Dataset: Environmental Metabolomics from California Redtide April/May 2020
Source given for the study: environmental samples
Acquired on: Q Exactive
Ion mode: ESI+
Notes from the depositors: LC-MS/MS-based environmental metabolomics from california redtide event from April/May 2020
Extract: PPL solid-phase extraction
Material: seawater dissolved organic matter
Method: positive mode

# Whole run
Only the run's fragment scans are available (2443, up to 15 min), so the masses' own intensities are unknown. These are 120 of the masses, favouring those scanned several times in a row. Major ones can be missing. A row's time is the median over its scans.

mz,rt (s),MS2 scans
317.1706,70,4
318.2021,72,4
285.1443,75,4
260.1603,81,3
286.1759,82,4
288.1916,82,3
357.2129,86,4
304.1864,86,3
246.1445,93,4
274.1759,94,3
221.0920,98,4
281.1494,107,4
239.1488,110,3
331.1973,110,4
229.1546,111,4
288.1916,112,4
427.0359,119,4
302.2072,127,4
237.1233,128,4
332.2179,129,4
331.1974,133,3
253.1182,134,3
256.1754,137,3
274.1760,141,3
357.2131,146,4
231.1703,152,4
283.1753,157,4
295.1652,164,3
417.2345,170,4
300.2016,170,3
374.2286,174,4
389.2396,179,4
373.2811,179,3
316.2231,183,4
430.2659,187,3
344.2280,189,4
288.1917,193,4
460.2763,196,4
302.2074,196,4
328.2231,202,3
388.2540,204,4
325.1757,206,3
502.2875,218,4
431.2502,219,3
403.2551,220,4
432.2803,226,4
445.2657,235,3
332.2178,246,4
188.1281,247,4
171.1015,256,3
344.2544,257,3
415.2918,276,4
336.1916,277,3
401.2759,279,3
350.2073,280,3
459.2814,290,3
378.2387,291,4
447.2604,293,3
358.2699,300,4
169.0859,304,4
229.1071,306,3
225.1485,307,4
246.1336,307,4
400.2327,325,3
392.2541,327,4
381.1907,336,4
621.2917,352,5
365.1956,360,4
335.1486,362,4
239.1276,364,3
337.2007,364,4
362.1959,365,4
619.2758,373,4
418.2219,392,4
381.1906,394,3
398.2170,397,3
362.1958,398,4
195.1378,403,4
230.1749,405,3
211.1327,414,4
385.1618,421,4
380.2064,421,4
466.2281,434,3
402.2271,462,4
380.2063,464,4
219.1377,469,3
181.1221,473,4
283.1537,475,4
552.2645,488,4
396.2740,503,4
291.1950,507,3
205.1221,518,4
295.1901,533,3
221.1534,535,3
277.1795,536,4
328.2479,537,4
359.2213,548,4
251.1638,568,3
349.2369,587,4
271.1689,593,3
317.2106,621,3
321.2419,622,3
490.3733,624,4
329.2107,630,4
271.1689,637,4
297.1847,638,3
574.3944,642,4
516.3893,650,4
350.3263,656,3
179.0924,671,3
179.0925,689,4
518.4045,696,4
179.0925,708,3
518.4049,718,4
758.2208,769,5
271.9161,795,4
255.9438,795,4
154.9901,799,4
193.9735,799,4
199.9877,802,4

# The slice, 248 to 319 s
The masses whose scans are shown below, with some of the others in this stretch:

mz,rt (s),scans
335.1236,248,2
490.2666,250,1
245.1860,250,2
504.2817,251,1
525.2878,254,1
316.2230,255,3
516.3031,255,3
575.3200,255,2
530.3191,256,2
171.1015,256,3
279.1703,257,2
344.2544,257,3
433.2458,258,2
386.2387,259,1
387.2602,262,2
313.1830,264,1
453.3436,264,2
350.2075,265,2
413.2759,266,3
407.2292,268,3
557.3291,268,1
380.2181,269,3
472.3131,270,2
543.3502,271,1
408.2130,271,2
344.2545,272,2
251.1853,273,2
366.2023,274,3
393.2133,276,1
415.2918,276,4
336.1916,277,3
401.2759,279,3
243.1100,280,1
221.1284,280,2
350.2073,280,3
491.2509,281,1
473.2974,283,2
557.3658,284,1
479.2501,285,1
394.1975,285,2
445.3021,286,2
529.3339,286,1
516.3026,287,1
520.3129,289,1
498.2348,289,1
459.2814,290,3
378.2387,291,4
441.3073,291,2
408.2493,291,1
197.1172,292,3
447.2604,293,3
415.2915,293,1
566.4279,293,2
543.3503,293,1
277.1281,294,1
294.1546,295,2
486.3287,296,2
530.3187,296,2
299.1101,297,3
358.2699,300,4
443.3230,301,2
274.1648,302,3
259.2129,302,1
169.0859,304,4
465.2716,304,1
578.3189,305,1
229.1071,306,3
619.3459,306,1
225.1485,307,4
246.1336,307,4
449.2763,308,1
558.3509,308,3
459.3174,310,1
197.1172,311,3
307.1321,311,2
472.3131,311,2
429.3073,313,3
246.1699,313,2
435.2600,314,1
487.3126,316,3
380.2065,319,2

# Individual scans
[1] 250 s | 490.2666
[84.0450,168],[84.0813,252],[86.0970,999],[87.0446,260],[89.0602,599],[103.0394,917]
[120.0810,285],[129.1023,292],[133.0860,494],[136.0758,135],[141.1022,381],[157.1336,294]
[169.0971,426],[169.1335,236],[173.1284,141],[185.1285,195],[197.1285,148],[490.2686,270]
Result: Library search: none. No formula scored well. Low-mass fragments fit 169.0971 C8H13N2O2+, 133.0860 C6H13O3+, 103.0394 C4H7O3+, 89.0602 C4H9O2+, 86.0970 C5H12N+.

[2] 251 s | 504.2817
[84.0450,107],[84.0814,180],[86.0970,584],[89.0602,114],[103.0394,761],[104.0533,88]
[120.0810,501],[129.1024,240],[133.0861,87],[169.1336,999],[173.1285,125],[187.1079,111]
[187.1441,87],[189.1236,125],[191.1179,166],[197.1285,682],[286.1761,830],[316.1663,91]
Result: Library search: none. Formula candidates: C25H38N5O6+ 0.09. Low-mass fragments fit 169.1336 C9H17N2O+, 129.1024 C6H13N2O+, 120.0810 C8H10N+, 103.0394 C4H7O3+, 86.0970 C5H12N+.

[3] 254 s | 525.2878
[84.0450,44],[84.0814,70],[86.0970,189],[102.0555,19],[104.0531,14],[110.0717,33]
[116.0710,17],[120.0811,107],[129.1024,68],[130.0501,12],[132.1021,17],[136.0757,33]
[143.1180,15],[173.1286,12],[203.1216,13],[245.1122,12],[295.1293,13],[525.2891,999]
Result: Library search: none. No formula scored well. Low-mass fragments fit 129.1024 C6H13N2O+, 120.0811 C8H10N+, 86.0970 C5H12N+, 84.0814 C5H10N+, 84.0450 C4H6NO+.

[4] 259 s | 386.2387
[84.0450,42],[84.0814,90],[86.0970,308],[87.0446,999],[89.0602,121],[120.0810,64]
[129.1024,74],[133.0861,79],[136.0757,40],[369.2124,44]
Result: The ion is C16H36NO9+. A better scan would help confirm this.

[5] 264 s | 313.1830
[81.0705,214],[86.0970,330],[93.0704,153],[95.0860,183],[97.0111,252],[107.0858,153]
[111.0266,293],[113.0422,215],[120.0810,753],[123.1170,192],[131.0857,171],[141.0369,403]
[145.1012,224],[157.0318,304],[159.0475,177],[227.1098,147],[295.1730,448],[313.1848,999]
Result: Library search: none. No formula scored well. Precursor loses H2O to 295.1730. Low-mass fragments fit 123.1170 C9H15+, 95.0860 C7H11+, 93.0704 C7H9+, 86.0970 C5H12N+, 81.0705 C6H9+.

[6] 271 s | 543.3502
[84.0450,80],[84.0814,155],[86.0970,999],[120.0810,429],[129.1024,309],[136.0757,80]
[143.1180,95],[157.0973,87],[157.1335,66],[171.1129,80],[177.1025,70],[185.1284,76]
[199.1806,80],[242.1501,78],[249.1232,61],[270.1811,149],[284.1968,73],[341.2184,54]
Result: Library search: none. No formula scored well. Low-mass fragments fit 143.1180 C7H15N2O+, 129.1024 C6H13N2O+, 120.0810 C8H10N+, 86.0970 C5H12N+, 84.0814 C5H10N+.

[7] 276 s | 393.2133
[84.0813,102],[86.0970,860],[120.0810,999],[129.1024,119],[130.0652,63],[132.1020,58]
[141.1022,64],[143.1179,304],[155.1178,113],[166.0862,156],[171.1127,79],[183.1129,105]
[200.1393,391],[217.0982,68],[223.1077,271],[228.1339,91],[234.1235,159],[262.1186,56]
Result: [M+H]+ of C19H28N4O5; a weak lead is Asn-Ile-Phe, CCC(C)C(NC(=O)C(N)CC(N)=O)C(=O)NC(Cc1ccccc1)C(=O)O or something close to it. Likely class: Polypeptides.
Ranked candidates for C19H28N4O5 [M+H]+: Asn-Ile-Phe, CCC(C)C(NC(=O)C(N)CC(N)=O)C(=O)NC(Cc1ccccc1)C(=O)O, p=9%; Asn-Leu-Phe, CC(C)CC(NC(=O)C(N)CC(N)=O)C(=O)NC(Cc1ccccc1)C(=O)O, p=8%; none of these, p=83%

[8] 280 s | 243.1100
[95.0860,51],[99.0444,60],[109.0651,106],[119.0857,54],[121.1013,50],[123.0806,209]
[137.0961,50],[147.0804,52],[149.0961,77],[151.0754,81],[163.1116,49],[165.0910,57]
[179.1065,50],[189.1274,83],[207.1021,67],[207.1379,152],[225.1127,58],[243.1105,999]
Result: Ion C12H16N2NaO2+, likely [M+Na]+ of C12H16N2O2; structure open. Likely class: Benzene and substituted derivatives. Another ion of the same compound would help confirm this.

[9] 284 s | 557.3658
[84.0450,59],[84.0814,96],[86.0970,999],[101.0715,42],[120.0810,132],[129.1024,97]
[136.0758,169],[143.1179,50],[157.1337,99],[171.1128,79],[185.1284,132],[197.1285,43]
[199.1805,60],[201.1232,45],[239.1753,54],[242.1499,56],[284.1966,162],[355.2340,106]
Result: Ion C26H49N6O7+, likely [M+H]+ of C26H48N6O7; structure open.

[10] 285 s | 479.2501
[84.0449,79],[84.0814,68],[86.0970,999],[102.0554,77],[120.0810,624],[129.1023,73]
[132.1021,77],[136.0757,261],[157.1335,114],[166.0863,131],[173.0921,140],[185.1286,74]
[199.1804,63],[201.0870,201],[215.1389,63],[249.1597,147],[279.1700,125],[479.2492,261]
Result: Fragment formulas: 136.0757 C8H10NO+, 120.0810 C8H10N+, 86.0970 C5H12N+. Ion C23H35N4O7+, likely [M+H]+ of C23H34N4O7; structure open.

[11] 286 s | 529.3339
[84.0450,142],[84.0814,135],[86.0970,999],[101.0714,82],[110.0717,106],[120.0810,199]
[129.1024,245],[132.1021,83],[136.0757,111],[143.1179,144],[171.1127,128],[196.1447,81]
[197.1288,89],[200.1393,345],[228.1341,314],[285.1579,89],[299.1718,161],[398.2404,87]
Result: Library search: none. Formula candidates: C24H45N6O7+ 0.24. Low-mass fragments fit 143.1179 C7H15N2O+, 129.1024 C6H13N2O+, 120.0810 C8H10N+, 86.0970 C5H12N+, 84.0450 C4H6NO+.

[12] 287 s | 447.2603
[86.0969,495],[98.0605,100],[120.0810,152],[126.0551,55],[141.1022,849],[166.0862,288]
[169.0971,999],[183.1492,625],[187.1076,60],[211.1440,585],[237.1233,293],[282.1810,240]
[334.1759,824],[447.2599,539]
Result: Ion C23H35N4O5+, likely [M+H]+ of C23H34N4O5; structure open. Likely class: Polypeptides.
Ranked candidates for C23H34N4O5 [M+H]+: CC(C)CC(N)C(=O)N1CCCC1C(=O)NC(C)C(=O)NC(Cc1ccccc1)C(=O)O (in silico), p=6%; CCC(C)C(N)C(=O)N1CCCC1C(=O)NC(C)C(=O)NC(Cc1ccccc1)C(=O)O (in silico), p=4%; none of these, p=90%

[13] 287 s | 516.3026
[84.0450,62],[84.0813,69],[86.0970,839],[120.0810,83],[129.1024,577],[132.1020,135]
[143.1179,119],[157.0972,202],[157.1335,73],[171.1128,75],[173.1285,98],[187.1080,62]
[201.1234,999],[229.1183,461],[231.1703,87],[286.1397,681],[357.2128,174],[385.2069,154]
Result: Ion C23H42N5O8+, likely [M+H]+ of C23H41N5O8; structure open.

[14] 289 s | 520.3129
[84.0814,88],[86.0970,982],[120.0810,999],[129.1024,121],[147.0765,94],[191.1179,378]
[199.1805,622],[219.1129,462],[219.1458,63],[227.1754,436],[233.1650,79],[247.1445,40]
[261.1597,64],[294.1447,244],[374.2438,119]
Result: Ion C26H42N5O6+, likely [M+H]+ of C26H41N5O6; structure open.

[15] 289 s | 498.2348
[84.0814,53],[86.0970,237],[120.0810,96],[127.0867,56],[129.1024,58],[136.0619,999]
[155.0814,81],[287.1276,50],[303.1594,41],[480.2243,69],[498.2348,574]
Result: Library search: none. Formula candidates: C25H32N5O6+ 0.19. Low-mass fragments fit 155.0814 C7H11N2O2+, 136.0619 C5H6N5+, 129.1024 C6H13N2O+, 120.0810 C8H10N+, 86.0970 C5H12N+.

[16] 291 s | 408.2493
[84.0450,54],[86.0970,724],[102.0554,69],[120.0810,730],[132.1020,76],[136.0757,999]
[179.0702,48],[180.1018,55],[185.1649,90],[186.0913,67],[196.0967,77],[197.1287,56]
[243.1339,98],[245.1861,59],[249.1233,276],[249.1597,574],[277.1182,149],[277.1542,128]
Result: Fragment formulas: 277.1182 C14H17N2O4+, 249.1597 C14H21N2O2+, 249.1233 C13H17N2O3+, 136.0757 C8H10NO+, 120.0810 C8H10N+, 86.0970 C5H12N+. Ion C21H34N3O5+, likely [M+H]+ of C21H33N3O5; structure open.

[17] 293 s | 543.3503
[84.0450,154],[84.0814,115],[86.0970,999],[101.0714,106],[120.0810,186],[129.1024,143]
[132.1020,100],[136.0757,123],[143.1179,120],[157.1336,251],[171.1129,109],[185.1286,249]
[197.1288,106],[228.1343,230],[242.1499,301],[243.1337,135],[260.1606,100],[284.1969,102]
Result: Peaks explained: 242.1499 C11H20N3O3+, 86.0970 C5H12N+. Ion C25H47N6O7+, likely [M+H]+ of C25H46N6O7; structure open.

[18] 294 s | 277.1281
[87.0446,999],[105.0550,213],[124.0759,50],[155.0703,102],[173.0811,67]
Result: Fragment formulas: 173.0811 C8H13O4+, 155.0703 C8H11O3+, 105.0550 C4H9O3+, 87.0446 C4H7O2+. Tentatively 3R-[3R-(3R-Hydroxybutyryloxy)-butyryloxy)buteric acid, CC(O)CC(=O)OC(C)CC(=O)OC(C)CC(=O)O (C12H20O7, [M+H]+).
Ranked candidates for C12H20O7 [M+H]+: 3R-[3R-(3R-Hydroxybutyryloxy)-butyryloxy)buteric acid, CC(O)CC(=O)OC(C)CC(=O)OC(C)CC(=O)O, p=54%; none of these, p=46%

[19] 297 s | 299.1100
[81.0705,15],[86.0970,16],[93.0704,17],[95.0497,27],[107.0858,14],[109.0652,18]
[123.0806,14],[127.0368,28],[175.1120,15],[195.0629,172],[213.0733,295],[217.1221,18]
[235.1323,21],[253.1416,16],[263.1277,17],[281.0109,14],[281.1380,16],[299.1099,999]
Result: Elutes with scan 18, and together they fit one molecule, C12H20O7, as [M+H]+ there and [M+Na]+ here. So this ion is probably C12H20NaO7+.
Ranked candidates for C12H20O7 [M+Na]+: 3R-[3R-(3R-Hydroxybutyryloxy)-butyryloxy)buteric acid, CC(O)CC(=O)OC(C)CC(=O)OC(C)CC(=O)O, p=49%; none of these, p=51%

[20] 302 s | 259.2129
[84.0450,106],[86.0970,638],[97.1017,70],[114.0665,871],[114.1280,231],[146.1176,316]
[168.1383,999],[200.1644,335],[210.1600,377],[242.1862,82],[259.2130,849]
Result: Ion C12H27N4O2+, likely [M+H]+ of C12H26N4O2; structure open. Likely class: Carboxylic acids and derivatives.

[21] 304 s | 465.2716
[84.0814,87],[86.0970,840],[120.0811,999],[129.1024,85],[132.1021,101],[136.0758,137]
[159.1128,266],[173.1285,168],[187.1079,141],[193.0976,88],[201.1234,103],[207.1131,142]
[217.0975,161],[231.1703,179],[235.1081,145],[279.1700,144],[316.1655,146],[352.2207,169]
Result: Ion C23H37N4O6+, likely [M+H]+ of C23H36N4O6; structure open. Likely class: Polypeptides.

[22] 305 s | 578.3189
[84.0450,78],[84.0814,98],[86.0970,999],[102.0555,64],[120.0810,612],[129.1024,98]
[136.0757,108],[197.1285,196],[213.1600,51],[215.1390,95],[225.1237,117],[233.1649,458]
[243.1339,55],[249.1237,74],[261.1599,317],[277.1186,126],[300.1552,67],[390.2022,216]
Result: Ion C28H44N5O8+, likely [M+H]+ of C28H43N5O8; structure open. Likely class: Polypeptides.

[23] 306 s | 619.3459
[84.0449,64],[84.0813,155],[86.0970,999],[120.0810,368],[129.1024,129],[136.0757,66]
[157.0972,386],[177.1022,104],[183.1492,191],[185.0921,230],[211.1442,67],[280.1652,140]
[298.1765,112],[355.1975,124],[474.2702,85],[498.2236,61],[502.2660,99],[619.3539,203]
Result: Ion C30H47N6O8+, likely [M+H]+ of C30H46N6O8; structure open. Likely class: Polypeptides.

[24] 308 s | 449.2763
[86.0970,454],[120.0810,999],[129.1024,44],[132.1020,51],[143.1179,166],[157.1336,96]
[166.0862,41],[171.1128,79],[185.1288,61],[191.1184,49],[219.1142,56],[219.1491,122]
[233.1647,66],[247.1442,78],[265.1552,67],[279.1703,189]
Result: Ion C23H37N4O5+, likely [M+H]+ of C23H36N4O5; structure open. Likely class: Polypeptides.

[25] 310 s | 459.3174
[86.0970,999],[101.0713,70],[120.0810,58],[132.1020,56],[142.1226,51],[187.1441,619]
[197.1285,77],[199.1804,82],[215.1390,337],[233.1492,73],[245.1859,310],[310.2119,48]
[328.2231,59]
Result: Fragment formulas: 215.1390 C10H19N2O3+, 187.1441 C9H19N2O2+, 86.0970 C5H12N+. Ion C22H43N4O6+, likely [M+H]+ of C22H42N4O6; structure open.

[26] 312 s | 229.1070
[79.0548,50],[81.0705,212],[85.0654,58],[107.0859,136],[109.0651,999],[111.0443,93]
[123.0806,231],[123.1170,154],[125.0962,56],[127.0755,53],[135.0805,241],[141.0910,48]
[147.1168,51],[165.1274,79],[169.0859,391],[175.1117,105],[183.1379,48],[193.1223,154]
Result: Ion C11H17O5+, likely [M+H]+ of C11H16O5; structure open.

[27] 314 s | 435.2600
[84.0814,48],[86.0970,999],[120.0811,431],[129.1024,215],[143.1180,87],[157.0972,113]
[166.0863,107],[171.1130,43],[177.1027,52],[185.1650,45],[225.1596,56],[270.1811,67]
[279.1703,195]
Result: Ion C22H35N4O5+, likely [M+H]+ of C22H34N4O5; structure open. Likely class: Polypeptides.
Ranked candidates for C22H34N4O5 [M+H]+: CC(C)CC(NC(=O)CNC(=O)C(N)C(C)C)C(=O)NC(Cc1ccccc1)C(=O)O (in silico), p=14%; none of these, p=86%

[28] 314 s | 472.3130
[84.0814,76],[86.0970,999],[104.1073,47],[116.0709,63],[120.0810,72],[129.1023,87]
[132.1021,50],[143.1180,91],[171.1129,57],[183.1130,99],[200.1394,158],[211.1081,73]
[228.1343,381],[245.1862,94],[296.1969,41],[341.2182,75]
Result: Ion C22H42N5O6+, likely [M+H]+ of C22H41N5O6; structure open.

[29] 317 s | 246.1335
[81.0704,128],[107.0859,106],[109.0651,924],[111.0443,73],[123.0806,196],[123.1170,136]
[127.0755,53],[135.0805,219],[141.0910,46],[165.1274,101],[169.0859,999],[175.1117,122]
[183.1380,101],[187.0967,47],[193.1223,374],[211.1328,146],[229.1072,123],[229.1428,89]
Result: Elutes with scan 26, and the two masses fit one molecule, C11H16O5, as [M+H]+ there and [M+NH4]+ here. The ion is then C11H20NO5+.

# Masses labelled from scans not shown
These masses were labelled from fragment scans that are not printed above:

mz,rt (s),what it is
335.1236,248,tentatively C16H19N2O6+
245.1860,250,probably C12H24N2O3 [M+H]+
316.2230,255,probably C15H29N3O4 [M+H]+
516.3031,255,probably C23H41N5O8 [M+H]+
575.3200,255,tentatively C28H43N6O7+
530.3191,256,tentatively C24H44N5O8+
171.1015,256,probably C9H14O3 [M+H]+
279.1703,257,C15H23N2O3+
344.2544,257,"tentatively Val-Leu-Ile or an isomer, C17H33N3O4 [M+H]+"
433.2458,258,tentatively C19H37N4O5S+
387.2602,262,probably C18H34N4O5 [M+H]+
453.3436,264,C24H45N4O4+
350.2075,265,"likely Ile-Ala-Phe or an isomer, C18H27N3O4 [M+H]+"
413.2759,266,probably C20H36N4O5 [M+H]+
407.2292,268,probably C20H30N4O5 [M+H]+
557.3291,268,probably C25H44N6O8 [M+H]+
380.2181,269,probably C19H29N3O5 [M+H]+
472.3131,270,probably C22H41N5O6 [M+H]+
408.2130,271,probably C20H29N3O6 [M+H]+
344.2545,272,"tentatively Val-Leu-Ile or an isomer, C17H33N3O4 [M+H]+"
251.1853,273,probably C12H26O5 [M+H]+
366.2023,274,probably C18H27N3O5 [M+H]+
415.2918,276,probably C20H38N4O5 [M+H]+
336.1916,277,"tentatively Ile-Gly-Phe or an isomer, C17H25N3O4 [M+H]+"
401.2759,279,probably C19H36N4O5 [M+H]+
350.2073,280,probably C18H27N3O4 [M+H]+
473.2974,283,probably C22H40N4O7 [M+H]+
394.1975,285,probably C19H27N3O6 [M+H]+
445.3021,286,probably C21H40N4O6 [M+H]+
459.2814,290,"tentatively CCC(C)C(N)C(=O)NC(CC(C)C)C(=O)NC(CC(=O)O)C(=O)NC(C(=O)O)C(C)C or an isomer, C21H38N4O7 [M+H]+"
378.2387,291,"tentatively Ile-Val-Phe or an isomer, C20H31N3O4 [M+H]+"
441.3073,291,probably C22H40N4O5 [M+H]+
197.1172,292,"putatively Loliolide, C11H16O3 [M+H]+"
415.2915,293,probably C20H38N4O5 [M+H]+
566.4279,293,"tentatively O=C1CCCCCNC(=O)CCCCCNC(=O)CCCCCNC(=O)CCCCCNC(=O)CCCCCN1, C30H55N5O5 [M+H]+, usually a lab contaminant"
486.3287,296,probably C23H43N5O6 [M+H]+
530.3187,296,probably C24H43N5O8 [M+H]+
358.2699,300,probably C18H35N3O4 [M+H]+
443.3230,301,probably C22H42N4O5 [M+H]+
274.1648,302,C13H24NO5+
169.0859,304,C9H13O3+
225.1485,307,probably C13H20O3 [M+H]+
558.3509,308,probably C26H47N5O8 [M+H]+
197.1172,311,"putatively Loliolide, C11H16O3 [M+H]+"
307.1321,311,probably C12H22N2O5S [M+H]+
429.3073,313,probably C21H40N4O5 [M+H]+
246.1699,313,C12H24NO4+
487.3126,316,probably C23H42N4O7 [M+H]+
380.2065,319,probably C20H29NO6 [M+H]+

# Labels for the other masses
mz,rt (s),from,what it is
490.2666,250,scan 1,unknown
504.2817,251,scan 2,unknown
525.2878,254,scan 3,unknown
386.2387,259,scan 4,probably C16H36NO9+
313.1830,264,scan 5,unknown
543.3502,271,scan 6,unknown
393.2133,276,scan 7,"tentatively Asn-Ile-Phe or an isomer, C19H28N4O5 [M+H]+"
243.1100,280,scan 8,probably C12H16N2O2 [M+Na]+
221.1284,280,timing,probably [M+H]+ of the molecule that gives 243.1100 (C12H16N2O2)
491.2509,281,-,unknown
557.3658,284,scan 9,probably C26H48N6O7 [M+H]+
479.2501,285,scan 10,probably C23H34N4O7 [M+H]+
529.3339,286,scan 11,unknown
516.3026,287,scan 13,probably C23H41N5O8 [M+H]+
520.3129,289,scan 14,probably C26H41N5O6 [M+H]+
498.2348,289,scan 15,unknown
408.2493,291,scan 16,probably C21H33N3O5 [M+H]+
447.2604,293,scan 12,probably C23H34N4O5 [M+H]+
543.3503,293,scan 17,probably C25H46N6O7 [M+H]+
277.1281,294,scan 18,"tentatively 3R-[3R-(3R-Hydroxybutyryloxy)-butyryloxy)buteric acid, C12H20O7 [M+H]+"
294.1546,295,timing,probably [M+NH4]+ of the molecule that gives 277.1281 (C12H20O7)
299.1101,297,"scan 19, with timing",probably [M+Na]+ of the molecule that gives 277.1281 (C12H20O7)
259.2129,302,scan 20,probably C12H26N4O2 [M+H]+
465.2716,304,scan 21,probably C23H36N4O6 [M+H]+
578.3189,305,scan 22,probably C28H43N5O8 [M+H]+
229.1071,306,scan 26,probably C11H16O5 [M+H]+
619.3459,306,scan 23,probably C30H46N6O8 [M+H]+
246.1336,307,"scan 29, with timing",probably [M+NH4]+ of the molecule that gives 229.1071 (C11H16O5)
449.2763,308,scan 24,probably C23H36N4O5 [M+H]+
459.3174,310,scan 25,probably C22H42N4O6 [M+H]+
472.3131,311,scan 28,probably C22H41N5O6 [M+H]+
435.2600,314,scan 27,probably C22H34N4O5 [M+H]+

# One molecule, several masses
- At 280 s, 2 masses probably come from one molecule, C12H16N2O2: 243.1100 [M+Na]+ and 221.1284 [M+H]+.
- At 294 s, 3 masses probably come from one molecule, tentatively 3R-[3R-(3R-Hydroxybutyryloxy)-butyryloxy)buteric acid (C12H20O7): 277.1281 [M+H]+, 299.1101 [M+Na]+ and 294.1546 [M+NH4]+.
- At 306 s, 2 masses probably come from one molecule, C11H16O5: 229.1071 [M+H]+ and 246.1336 [M+NH4]+.